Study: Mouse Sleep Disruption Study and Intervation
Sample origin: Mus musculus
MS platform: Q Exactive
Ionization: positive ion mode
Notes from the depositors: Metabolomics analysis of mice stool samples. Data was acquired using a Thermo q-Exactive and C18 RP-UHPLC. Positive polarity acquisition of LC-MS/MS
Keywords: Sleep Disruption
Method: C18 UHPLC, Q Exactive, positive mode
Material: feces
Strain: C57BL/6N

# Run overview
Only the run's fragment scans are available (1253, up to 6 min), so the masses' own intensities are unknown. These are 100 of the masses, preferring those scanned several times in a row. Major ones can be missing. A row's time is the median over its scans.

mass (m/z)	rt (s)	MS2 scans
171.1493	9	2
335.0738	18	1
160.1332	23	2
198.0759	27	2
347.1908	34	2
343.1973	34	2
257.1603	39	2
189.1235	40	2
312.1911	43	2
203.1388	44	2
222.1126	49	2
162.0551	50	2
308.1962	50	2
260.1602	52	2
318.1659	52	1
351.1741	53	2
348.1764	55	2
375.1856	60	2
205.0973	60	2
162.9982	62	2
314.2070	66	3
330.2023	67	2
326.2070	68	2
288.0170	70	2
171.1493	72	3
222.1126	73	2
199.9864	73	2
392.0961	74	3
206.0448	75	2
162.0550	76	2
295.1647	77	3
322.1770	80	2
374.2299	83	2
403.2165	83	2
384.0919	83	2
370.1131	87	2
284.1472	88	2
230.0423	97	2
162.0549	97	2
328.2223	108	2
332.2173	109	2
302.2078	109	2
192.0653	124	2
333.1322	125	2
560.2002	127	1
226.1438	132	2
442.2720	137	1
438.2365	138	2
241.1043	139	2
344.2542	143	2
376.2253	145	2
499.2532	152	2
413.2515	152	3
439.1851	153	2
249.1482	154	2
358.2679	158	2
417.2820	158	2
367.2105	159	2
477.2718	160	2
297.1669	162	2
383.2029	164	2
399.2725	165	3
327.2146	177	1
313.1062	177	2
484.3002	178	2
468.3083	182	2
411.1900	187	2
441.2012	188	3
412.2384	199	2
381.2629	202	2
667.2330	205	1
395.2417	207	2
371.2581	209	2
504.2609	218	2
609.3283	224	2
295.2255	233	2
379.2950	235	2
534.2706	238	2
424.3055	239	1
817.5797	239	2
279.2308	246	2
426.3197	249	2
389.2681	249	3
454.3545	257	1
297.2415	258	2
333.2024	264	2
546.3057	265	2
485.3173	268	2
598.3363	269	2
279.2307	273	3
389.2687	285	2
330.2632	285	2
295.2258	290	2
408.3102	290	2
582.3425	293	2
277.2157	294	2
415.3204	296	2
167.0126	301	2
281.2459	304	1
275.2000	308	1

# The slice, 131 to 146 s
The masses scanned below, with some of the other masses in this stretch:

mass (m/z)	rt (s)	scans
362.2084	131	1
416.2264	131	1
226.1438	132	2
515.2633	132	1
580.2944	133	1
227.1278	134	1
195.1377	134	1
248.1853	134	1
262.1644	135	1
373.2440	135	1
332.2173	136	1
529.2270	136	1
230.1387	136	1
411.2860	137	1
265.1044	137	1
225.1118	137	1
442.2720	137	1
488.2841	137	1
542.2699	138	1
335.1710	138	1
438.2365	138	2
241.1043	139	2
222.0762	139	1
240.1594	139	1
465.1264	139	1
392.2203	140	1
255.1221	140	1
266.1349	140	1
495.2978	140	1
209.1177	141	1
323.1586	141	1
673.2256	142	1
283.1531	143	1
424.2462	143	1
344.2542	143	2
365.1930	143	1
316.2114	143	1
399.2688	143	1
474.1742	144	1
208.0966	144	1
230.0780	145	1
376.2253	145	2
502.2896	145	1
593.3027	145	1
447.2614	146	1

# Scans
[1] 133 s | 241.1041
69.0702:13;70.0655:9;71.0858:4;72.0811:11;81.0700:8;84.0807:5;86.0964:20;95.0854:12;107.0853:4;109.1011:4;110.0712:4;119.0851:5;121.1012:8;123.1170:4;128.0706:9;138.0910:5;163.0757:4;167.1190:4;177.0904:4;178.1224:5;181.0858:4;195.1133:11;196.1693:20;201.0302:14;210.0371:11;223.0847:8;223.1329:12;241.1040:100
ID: Small ions: 109.1011 C8H13+, 95.0854 C7H11+, 86.0964 C5H12N+, 84.0807 C5H10N+, 81.0700 C6H9+, 71.0858 C5H11+, 69.0702 C5H9+. Possible markers: 86.0964 (leucine or isoleucine immonium), 84.0807 (lysine or pipecolate immonium).

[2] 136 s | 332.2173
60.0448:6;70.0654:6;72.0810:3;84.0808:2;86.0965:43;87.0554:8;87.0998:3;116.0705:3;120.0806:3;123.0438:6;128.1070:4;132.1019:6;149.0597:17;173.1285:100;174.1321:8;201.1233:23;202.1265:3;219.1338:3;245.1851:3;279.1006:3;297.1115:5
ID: Likely formula C15H29N3O5 ([M+H]+, ion C15H30N3O5+). Likely class: Carboxylic acids and derivatives.
Candidates for C15H29N3O5 [M+H]+, with the chance of each:
- Ser-Ile-Ile, CCC(C)C(NC(=O)C(NC(=O)C(N)CO)C(C)CC)C(=O)O: 0.16
- Ser-Ile-Leu, CCC(C)C(NC(=O)C(N)CO)C(=O)NC(CC(C)C)C(=O)O: 0.10
- Ser-Leu-Leu, CC(C)CC(NC(=O)C(CC(C)C)NC(=O)C(N)CO)C(=O)O: 0.04
- Ser-Leu-Ile, CCC(C)C(NC(=O)C(CC(C)C)NC(=O)C(N)CO)C(=O)O: 0.04
- something else: 0.66
Annotated peaks:
- 201.1233 C9H17N2O3+
- 173.1285 C8H17N2O2+
- 149.0597 C9H9O2+
- 132.1019 C6H14NO2+
- 128.1070 C7H14NO+
- 123.0438 C7H7O2+
- 87.0554 C3H7N2O+
- 86.0965 C5H12N+
- 70.0654 C4H8N+
- 60.0448 C2H6NO+

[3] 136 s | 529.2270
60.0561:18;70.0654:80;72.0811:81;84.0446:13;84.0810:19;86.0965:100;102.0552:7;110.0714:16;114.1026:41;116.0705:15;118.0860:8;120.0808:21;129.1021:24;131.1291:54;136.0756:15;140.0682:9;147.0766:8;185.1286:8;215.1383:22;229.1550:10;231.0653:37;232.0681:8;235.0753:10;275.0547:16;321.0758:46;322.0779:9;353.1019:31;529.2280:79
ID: Tentative composition C26H33N4O8+. This scan alone may not settle the call.
Annotated peaks:
- 529.2280 C26H33N4O8+ (precursor)
- 353.1019 C20H17O6+
- 321.0758 C19H13O5+
- 235.0753 C16H11O2+
- 229.1550 C11H21N2O3+
- 215.1383 C10H19N2O3+
- 185.1286 C9H17N2O2+
- 147.0766 C5H11N2O3+
- 136.0756 C8H10NO+
- 131.1291 C5H15N4+
- 129.1021 C6H13N2O+
- 120.0808 C8H10N+
- 118.0860 C5H12NO2+
- 116.0705 C5H10NO2+
- 114.1026 C5H12N3+
- 110.0714 C5H8N3+
- 102.0552 C4H8NO2+
- 86.0965 C5H12N+
- 84.0810 C5H10N+
- 84.0446 C4H6NO+
- 72.0811 C4H10N+
- 70.0654 C4H8N+

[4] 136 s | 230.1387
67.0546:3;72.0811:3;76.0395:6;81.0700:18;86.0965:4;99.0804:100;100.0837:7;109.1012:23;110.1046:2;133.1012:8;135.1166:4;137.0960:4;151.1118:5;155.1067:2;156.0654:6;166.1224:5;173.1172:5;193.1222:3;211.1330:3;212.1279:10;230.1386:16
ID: Composition C11H20NO4+; not identified further. Likely class: Carboxylic acids and derivatives.
Annotated peaks:
- 230.1386 C11H20NO4+ (precursor)
- 212.1279 C11H18NO3+
- 173.1172 C9H17O3+
- 166.1224 C10H16NO+
- 156.0654 C7H10NO3+
- 151.1118 C10H15O+
- 133.1012 C10H13+
- 109.1012 C8H13+
- 99.0804 C6H11O+
- 81.0700 C6H9+
- 76.0395 C2H6NO2+

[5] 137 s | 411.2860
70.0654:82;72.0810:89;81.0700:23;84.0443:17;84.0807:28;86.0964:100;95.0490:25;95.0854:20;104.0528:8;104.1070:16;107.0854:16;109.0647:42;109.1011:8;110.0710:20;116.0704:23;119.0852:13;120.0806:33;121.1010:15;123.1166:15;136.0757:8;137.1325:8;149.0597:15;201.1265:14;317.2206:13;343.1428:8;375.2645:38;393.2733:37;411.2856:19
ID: Tentative composition C22H39N2O5+.
Annotated peaks:
- 411.2856 C22H39N2O5+ (precursor)
- 393.2733 C22H37N2O4+
- 375.2645 C22H35N2O3+
- 317.2206 C19H29N2O2+
- 201.1265 C14H17O+
- 149.0597 C9H9O2+
- 137.1325 C10H17+
- 136.0757 C8H10NO+
- 123.1166 C9H15+
- 121.1010 C9H13+
- 120.0806 C8H10N+
- 119.0852 C9H11+
- 116.0704 C5H10NO2+
- 109.1011 C8H13+
- 109.0647 C7H9O+
- 107.0854 C8H11+
- 104.1070 C5H14NO+
- 95.0854 C7H11+
- 95.0490 C6H7O+
- 86.0964 C5H12N+
- 84.0807 C5H10N+
- 84.0443 C4H6NO+
- 81.0700 C6H9+
- 72.0810 C4H10N+
- 70.0654 C4H8N+

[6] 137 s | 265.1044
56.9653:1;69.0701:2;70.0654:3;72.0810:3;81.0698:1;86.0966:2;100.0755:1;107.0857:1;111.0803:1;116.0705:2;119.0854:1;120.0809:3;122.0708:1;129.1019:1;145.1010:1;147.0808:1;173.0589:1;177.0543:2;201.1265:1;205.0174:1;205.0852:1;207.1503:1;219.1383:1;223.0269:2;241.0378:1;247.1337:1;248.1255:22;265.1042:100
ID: Small ions: 120.0809 C8H10N+, 116.0705 C5H10NO2+, 86.0966 C5H12N+, 72.0810 C4H10N+, 70.0654 C4H8N+, 69.0701 C5H9+.

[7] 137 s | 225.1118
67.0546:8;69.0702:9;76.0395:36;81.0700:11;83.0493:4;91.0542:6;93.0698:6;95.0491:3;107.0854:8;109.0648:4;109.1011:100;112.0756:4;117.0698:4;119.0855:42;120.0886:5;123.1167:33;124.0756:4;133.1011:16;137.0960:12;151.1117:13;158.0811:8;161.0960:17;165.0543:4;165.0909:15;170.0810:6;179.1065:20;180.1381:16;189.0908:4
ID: Likely formula C12H16O4 ([M+H]+, ion C12H17O4+).
Candidates for C12H16O4 [M+H]+, with the chance of each:
- CC12CCC(C(=C(O)C(=O)O)C1=O)C2(C)C: 0.23
- CC1(C)C2CCC1(C)C1(O)C(=O)OC(=O)C21: 0.05
- something else: 0.72
Annotated peaks:
- 179.1065 C11H15O2+
- 165.0909 C10H13O2+
- 165.0543 C9H9O3+
- 161.0960 C11H13O+
- 151.1117 C10H15O+
- 137.0960 C9H13O+
- 133.1011 C10H13+
- 123.1167 C9H15+
- 119.0855 C9H11+
- 109.1011 C8H13+
- 107.0854 C8H11+
- 93.0698 C7H9+
- 91.0542 C7H7+
- 81.0700 C6H9+
- 69.0702 C5H9+
- 67.0546 C5H7+

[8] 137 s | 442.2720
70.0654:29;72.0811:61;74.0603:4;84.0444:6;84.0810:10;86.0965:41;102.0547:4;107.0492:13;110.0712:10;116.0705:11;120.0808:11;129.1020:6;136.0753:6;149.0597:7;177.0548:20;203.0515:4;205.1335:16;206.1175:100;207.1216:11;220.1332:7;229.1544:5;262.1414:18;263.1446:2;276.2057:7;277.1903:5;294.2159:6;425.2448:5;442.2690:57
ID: Likely formula C25H35N3O4 ([M+H]+, ion C25H36N3O4+). Likely class: Phenols.
Candidates for C25H35N3O4 [M+H]+, with the chance of each:
- NCCCCN(CCCNC(=O)CCc1ccc(O)cc1)C(=O)CCc1ccc(O)cc1 (in silico): 0.09
- O=C(CCc1ccc(O)cc1)NCCCCNCCCNC(=O)CCc1ccc(O)cc1 (in silico): 0.05
- something else: 0.86
Annotated peaks:
- 442.2690 C25H36N3O4+ (precursor)
- 425.2448 C25H33N2O4+
- 294.2159 C16H28N3O2+
- 277.1903 C16H25N2O2+
- 276.2057 C16H26N3O+
- 229.1544 C11H21N2O3+
- 220.1332 C13H18NO2+
- 206.1175 C12H16NO2+
- 205.1335 C12H17N2O+
- 177.0548 C10H9O3+
- 149.0597 C9H9O2+
- 136.0753 C8H10NO+
- 129.1020 C6H13N2O+
- 120.0808 C8H10N+
- 116.0705 C5H10NO2+
- 110.0712 C5H8N3+
- 107.0492 C7H7O+
- 102.0547 C4H8NO2+
- 86.0965 C5H12N+
- 84.0810 C5H10N+
- 84.0444 C4H6NO+
- 72.0811 C4H10N+
- 70.0654 C4H8N+

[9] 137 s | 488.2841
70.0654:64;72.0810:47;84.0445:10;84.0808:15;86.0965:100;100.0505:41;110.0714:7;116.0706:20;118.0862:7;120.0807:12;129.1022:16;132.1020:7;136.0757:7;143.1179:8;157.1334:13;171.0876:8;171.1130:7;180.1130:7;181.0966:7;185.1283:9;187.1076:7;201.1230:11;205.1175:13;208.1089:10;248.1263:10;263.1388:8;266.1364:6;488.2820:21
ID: Small ions: 120.0807 C8H10N+, 118.0862 C5H12NO2+, 116.0706 C5H10NO2+, 86.0965 C5H12N+, 84.0808 C5H10N+, 84.0445 C4H6NO+, 72.0810 C4H10N+, 70.0654 C4H8N+. Possible markers: 86.0965 (leucine or isoleucine immonium), 70.0654 (proline immonium).

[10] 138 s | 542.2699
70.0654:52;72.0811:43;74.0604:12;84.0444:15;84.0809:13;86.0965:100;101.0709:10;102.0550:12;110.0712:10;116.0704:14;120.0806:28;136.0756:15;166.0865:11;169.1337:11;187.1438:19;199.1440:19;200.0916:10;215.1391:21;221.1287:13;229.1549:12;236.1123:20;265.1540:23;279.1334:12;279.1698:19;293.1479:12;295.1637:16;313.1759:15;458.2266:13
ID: Likely formula C25H39N3O10 ([M+H]+, ion C25H40N3O10+). Likely class: Carboxylic acids and derivatives.
Candidates for C25H39N3O10 [M+H]+, with the chance of each:
- CCC(C)C(NC(=O)C(NCC(=O)C(O)C(O)C(O)CO)C(C)O)C(=O)NC(Cc1ccccc1)C(=O)O (in silico): 0.17
- something else: 0.83
Annotated peaks:
- 458.2266 C24H32N3O6+
- 313.1759 C15H25N2O5+
- 295.1637 C15H23N2O4+
- 293.1479 C15H21N2O4+
- 279.1698 C15H23N2O3+
- 279.1334 C14H19N2O4+
- 265.1540 C14H21N2O3+
- 236.1123 C9H18NO6+
- 229.1549 C11H21N2O3+
- 221.1287 C12H17N2O2+
- 215.1391 C10H19N2O3+
- 200.0916 C9H14NO4+
- 199.1440 C10H19N2O2+
- 187.1438 C9H19N2O2+
- 169.1337 C9H17N2O+
- 166.0865 C9H12NO2+
- 136.0756 C8H10NO+
- 120.0806 C8H10N+
- 116.0704 C5H10NO2+
- 110.0712 C5H8N3+
- 102.0550 C4H8NO2+
- 101.0709 C4H9N2O+
- 86.0965 C5H12N+
- 84.0809 C5H10N+
- 84.0444 C4H6NO+
- 74.0604 C3H8NO+
- 72.0811 C4H10N+
- 70.0654 C4H8N+

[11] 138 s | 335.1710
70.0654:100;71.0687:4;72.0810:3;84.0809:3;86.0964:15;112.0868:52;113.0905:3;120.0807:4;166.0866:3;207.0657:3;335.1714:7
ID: Tentative composition C16H23N4O4+.
Annotated peaks:
- 335.1714 C16H23N4O4+ (precursor)
- 112.0868 C5H10N3+
- 86.0964 C5H12N+
- 70.0654 C4H8N+

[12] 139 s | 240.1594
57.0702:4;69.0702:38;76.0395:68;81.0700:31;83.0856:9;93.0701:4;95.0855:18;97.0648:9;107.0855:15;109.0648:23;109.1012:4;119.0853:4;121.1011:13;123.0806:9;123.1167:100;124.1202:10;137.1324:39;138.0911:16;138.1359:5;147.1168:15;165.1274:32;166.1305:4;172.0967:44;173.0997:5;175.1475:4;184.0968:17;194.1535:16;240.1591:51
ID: Likely formula C13H21NO3 ([M+H]+, ion C13H22NO3+). Likely class: Carboxylic acids and derivatives.
Candidates for C13H21NO3 [M+H]+, with the chance of each:
- CC(C)=CCCC(C)=CCC(=O)NCC(=O)O (in silico): 0.10
- C=C(C)C(CC=C(C)C)CC(=O)NCC(=O)O (in silico): 0.04
- something else: 0.86
Annotated peaks:
- 240.1591 C13H22NO3+ (precursor)
- 194.1535 C12H20NO+
- 184.0968 C9H14NO3+
- 172.0967 C8H14NO3+
- 165.1274 C11H17O+
- 147.1168 C11H15+
- 138.0911 C8H12NO+
- 137.1324 C10H17+
- 123.1167 C9H15+
- 123.0806 C8H11O+
- 121.1011 C9H13+
- 109.1012 C8H13+
- 109.0648 C7H9O+
- 107.0855 C8H11+
- 97.0648 C6H9O+
- 95.0855 C7H11+
- 93.0701 C7H9+
- 83.0856 C6H11+
- 81.0700 C6H9+
- 76.0395 C2H6NO2+
- 69.0702 C5H9+
- 57.0702 C4H9+

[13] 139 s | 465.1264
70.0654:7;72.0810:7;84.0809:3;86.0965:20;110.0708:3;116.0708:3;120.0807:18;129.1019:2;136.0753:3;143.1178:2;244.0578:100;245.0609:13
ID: Small ions: 120.0807 C8H10N+, 86.0965 C5H12N+, 72.0810 C4H10N+, 70.0654 C4H8N+. Possible markers: 120.0807 (phenylalanine immonium), 86.0965 (leucine or isoleucine immonium). Formula candidates: C19H21N4O10+, score 0.10.

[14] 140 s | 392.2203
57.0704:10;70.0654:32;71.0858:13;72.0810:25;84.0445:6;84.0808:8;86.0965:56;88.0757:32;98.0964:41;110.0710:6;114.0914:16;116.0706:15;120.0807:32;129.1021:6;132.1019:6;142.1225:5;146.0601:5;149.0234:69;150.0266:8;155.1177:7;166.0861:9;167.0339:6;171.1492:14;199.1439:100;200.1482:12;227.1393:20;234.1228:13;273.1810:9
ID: Likely formula C20H29N3O5 ([M+H]+, ion C20H30N3O5+).
Annotated peaks:
- 273.1810 C13H25N2O4+
- 234.1228 C12H16N3O2+
- 227.1393 C11H19N2O3+
- 199.1439 C10H19N2O2+
- 171.1492 C9H19N2O+
- 167.0339 C8H7O4+
- 166.0861 C9H12NO2+
- 155.1177 C8H15N2O+
- 149.0234 C8H5O3+
- 146.0601 C9H8NO+
- 142.1225 C8H16NO+
- 132.1019 C6H14NO2+
- 129.1021 C6H13N2O+
- 120.0807 C8H10N+
- 116.0706 C5H10NO2+
- 114.0914 C6H12NO+
- 110.0710 C5H8N3+
- 98.0964 C6H12N+
- 88.0757 C4H10NO+
- 86.0965 C5H12N+
- 84.0808 C5H10N+
- 84.0445 C4H6NO+
- 72.0810 C4H10N+
- 71.0858 C5H11+
- 70.0654 C4H8N+
- 57.0704 C4H9+

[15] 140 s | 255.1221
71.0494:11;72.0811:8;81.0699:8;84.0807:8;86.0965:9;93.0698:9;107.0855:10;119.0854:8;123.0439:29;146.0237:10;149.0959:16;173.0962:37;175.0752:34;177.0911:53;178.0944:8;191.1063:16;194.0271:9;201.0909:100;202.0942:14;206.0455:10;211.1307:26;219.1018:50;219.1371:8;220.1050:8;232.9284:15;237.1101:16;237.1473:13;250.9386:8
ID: Precursor loses 2 H2O to 219.1018, 3 H2O to 201.0909, CH2O2 + H2O to 191.1063. Formula candidates: C13H19O5+, score 0.80. The first would be C13H18O5 as [M+H]+. Assuming C13H19O5+: fragments: 219.1018 C13H15O3+, 201.0909 C13H13O2+, 191.1063 C12H15O2+, 177.0911 C11H13O2+, 175.0752 C11H11O2+, 173.0962 C12H13O+, 149.0959 C10H13O+, 123.0439 C7H7O2+, 119.0854 C9H11+, 107.0855 C8H11+, 93.0698 C7H9+, 81.0699 C6H9+, 71.0494 C4H7O+.

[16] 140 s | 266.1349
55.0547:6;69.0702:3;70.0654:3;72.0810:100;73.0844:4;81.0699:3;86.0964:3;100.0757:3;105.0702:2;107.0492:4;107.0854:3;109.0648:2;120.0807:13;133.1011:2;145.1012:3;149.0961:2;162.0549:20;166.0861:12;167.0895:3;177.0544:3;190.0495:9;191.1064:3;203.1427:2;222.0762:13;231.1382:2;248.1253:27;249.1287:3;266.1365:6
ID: Precursor loses H2O to 248.1253. Small ions: 72.0810 C4H10N+, 55.0547 C4H7+. Formula candidates: C12H21NNaO4+, score 0.10.

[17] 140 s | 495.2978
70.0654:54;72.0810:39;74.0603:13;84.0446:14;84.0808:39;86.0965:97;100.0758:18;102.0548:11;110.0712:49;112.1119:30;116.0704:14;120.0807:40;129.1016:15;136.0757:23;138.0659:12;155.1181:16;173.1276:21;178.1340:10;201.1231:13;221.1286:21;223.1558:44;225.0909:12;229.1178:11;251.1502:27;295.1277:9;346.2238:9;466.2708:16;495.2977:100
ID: Likely formula C28H38N4O4 ([M+H]+, ion C28H39N4O4+).
Candidates for C28H38N4O4 [M+H]+, with the chance of each:
- O=C1CC2NCCCNCCCCN(CCCN1)C(=O)CCc1ccc(O)c(c1)Oc1ccc2cc1 (in silico): 0.17
- something else: 0.83
Annotated peaks:
- 495.2977 C28H39N4O4+ (precursor)
- 466.2708 C27H36N3O4+
- 251.1502 C12H19N4O2+
- 229.1178 C10H17N2O4+
- 225.0909 C15H13O2+
- 223.1558 C11H19N4O+
- 221.1286 C12H17N2O2+
- 201.1231 C9H17N2O3+
- 178.1340 C10H16N3+
- 173.1276 C8H17N2O2+
- 155.1181 C8H15N2O+
- 138.0659 C6H8N3O+
- 136.0757 C8H10NO+
- 129.1016 C6H13N2O+
- 120.0807 C8H10N+
- 116.0704 C5H10NO2+
- 112.1119 C7H14N+
- 110.0712 C5H8N3+
- 102.0548 C4H8NO2+
- 100.0758 C5H10NO+
- 86.0965 C5H12N+
- 84.0808 C5H10N+
- 84.0446 C4H6NO+
- 74.0603 C3H8NO+
- 72.0810 C4H10N+
- 70.0654 C4H8N+

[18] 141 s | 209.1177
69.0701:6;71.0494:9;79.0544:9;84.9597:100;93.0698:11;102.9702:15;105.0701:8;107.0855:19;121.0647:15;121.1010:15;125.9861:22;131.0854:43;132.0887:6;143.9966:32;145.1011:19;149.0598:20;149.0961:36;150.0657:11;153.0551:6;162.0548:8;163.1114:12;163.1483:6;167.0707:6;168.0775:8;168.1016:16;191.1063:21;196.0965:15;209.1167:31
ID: Composition C12H17O3+; not identified further.
Candidates, with the chance of each:
- 12-hydroxyjasmonic acid, O=C(O)CC1CCC(=O)C1CC=CCCO as [M+H-H2O]+: 0.07
- 2-[4-oxo-5-[(Z)-pent-2-enyl]cyclopent-2-en-1-yl]acetic acid, CCC=CCC1C(=O)C=CC1CC(=O)O as [M+H]+: 0.04
- something else: 0.89
Annotated peaks:
- 209.1167 C12H17O3+ (precursor)
- 191.1063 C12H15O2+
- 167.0707 C9H11O3+
- 163.1114 C11H15O+
- 153.0551 C8H9O3+
- 149.0961 C10H13O+
- 149.0598 C9H9O2+
- 145.1011 C11H13+
- 131.0854 C10H11+
- 121.1010 C9H13+
- 121.0647 C8H9O+
- 107.0855 C8H11+
- 105.0701 C8H9+
- 93.0698 C7H9+
- 79.0544 C6H7+
- 71.0494 C4H7O+
- 69.0701 C5H9+

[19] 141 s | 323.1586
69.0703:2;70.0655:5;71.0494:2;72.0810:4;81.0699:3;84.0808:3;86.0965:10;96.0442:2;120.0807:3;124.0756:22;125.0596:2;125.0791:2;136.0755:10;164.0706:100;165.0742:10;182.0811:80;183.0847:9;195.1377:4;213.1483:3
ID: Tentative composition C16H23N2O5+.
Annotated peaks:
- 195.1377 C12H19O2+
- 182.0811 C9H12NO3+
- 164.0706 C9H10NO2+
- 136.0755 C8H10NO+
- 124.0756 C7H10NO+
- 86.0965 C5H12N+
- 70.0655 C4H8N+

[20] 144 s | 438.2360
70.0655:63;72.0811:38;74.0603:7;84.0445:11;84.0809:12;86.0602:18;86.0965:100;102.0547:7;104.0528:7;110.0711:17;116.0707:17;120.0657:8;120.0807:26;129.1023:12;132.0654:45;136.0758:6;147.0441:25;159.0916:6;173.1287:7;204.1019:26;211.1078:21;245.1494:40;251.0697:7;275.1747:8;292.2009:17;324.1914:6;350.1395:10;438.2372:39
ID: Likely formula C25H31N3O4 ([M+H]+, ion C25H32N3O4+). This scan alone may not settle the call.
Candidates for C25H31N3O4 [M+H]+, with the chance of each:
- Dicoumaroyl Spermidine, O=C(C=Cc1ccc(O)cc1)NCCCCNCCCNC(=O)C=Cc1ccc(O)cc1: 0.21
- O=C1CC(c2ccc(O)cc2)NCCCN(C(=O)C=Cc2ccc(O)cc2)CCCCN1: 0.15
- something else: 0.64
Annotated peaks:
- 438.2372 C25H32N3O4+ (precursor)
- 350.1395 C21H20NO4+
- 324.1914 C16H26N3O4+
- 292.2009 C16H26N3O2+
- 275.1747 C16H23N2O2+
- 251.0697 C16H11O3+
- 245.1494 C11H21N2O4+
- 211.1078 C10H15N2O3+
- 204.1019 C12H14NO2+
- 173.1287 C8H17N2O2+
- 159.0916 C10H11N2+
- 147.0441 C9H7O2+
- 136.0758 C8H10NO+
- 132.0654 C5H10NO3+
- 129.1023 C6H13N2O+
- 120.0807 C8H10N+
- 120.0657 C4H10NO3+
- 116.0707 C5H10NO2+
- 110.0711 C5H8N3+
- 102.0547 C4H8NO2+
- 86.0965 C5H12N+
- 86.0602 C4H8NO+
- 84.0809 C5H10N+
- 84.0445 C4H6NO+
- 74.0603 C3H8NO+
- 72.0811 C4H10N+
- 70.0655 C4H8N+

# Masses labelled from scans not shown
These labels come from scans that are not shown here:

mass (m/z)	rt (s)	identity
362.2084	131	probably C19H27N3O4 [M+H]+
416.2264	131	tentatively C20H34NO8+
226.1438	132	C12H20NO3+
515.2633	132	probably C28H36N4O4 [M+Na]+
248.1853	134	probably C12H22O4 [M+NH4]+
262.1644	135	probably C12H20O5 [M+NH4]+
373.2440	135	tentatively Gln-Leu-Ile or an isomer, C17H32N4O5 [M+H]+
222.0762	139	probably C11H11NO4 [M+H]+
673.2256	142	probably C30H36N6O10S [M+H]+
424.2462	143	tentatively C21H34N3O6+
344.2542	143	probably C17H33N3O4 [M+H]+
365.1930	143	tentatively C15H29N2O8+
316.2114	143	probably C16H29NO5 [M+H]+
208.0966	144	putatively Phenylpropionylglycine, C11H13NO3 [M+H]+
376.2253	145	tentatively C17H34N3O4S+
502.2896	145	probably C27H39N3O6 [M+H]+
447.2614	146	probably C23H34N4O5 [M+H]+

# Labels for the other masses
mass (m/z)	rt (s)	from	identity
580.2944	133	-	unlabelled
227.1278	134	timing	probably [M+H-H2O]+ of the molecule that gives 262.1644 (C12H20O5)
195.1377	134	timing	probably [M+H-2H2O]+ of the molecule that gives 248.1853 (C12H22O4)
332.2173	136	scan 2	probably C15H29N3O5 [M+H]+
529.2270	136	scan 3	tentatively C26H33N4O8+
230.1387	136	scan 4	C11H20NO4+
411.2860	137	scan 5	tentatively C22H39N2O5+
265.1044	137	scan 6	unlabelled
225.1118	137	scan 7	probably C12H16O4 [M+H]+
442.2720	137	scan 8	probably C25H35N3O4 [M+H]+
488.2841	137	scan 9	unlabelled
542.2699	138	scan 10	probably C25H39N3O10 [M+H]+
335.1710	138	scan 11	tentatively C16H23N4O4+
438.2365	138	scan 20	probably C25H31N3O4 [M+H]+
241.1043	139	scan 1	unlabelled
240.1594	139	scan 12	probably C13H21NO3 [M+H]+
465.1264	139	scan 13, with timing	probably [2M+Na]+ of the molecule that gives 222.0762 (C11H11NO4)
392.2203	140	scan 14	probably C20H29N3O5 [M+H]+
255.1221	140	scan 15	unlabelled
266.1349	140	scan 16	unlabelled
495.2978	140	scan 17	probably C28H38N4O4 [M+H]+
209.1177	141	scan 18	C12H17O3+
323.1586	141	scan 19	tentatively C16H23N2O5+
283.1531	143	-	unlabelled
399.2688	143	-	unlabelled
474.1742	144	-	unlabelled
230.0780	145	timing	probably [M+Na]+ of the molecule that gives 208.0966 (putatively Phenylpropionylglycine)
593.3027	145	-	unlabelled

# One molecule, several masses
- At 134 s, 2 masses probably come from one molecule, C12H22O4: 248.1853 [M+NH4]+ and 195.1377 [M+H-2H2O]+.
- At 135 s, 2 masses probably come from one molecule, C12H20O5: 262.1644 [M+NH4]+ and 227.1278 [M+H-H2O]+.
- At 139 s, 2 masses probably come from one molecule, C11H11NO4: 222.0762 [M+H]+ and 465.1264 [2M+Na]+.
- At 144 s, 2 masses probably come from one molecule, putatively Phenylpropionylglycine (C11H13NO3): 208.0966 [M+H]+ and 230.0780 [M+Na]+.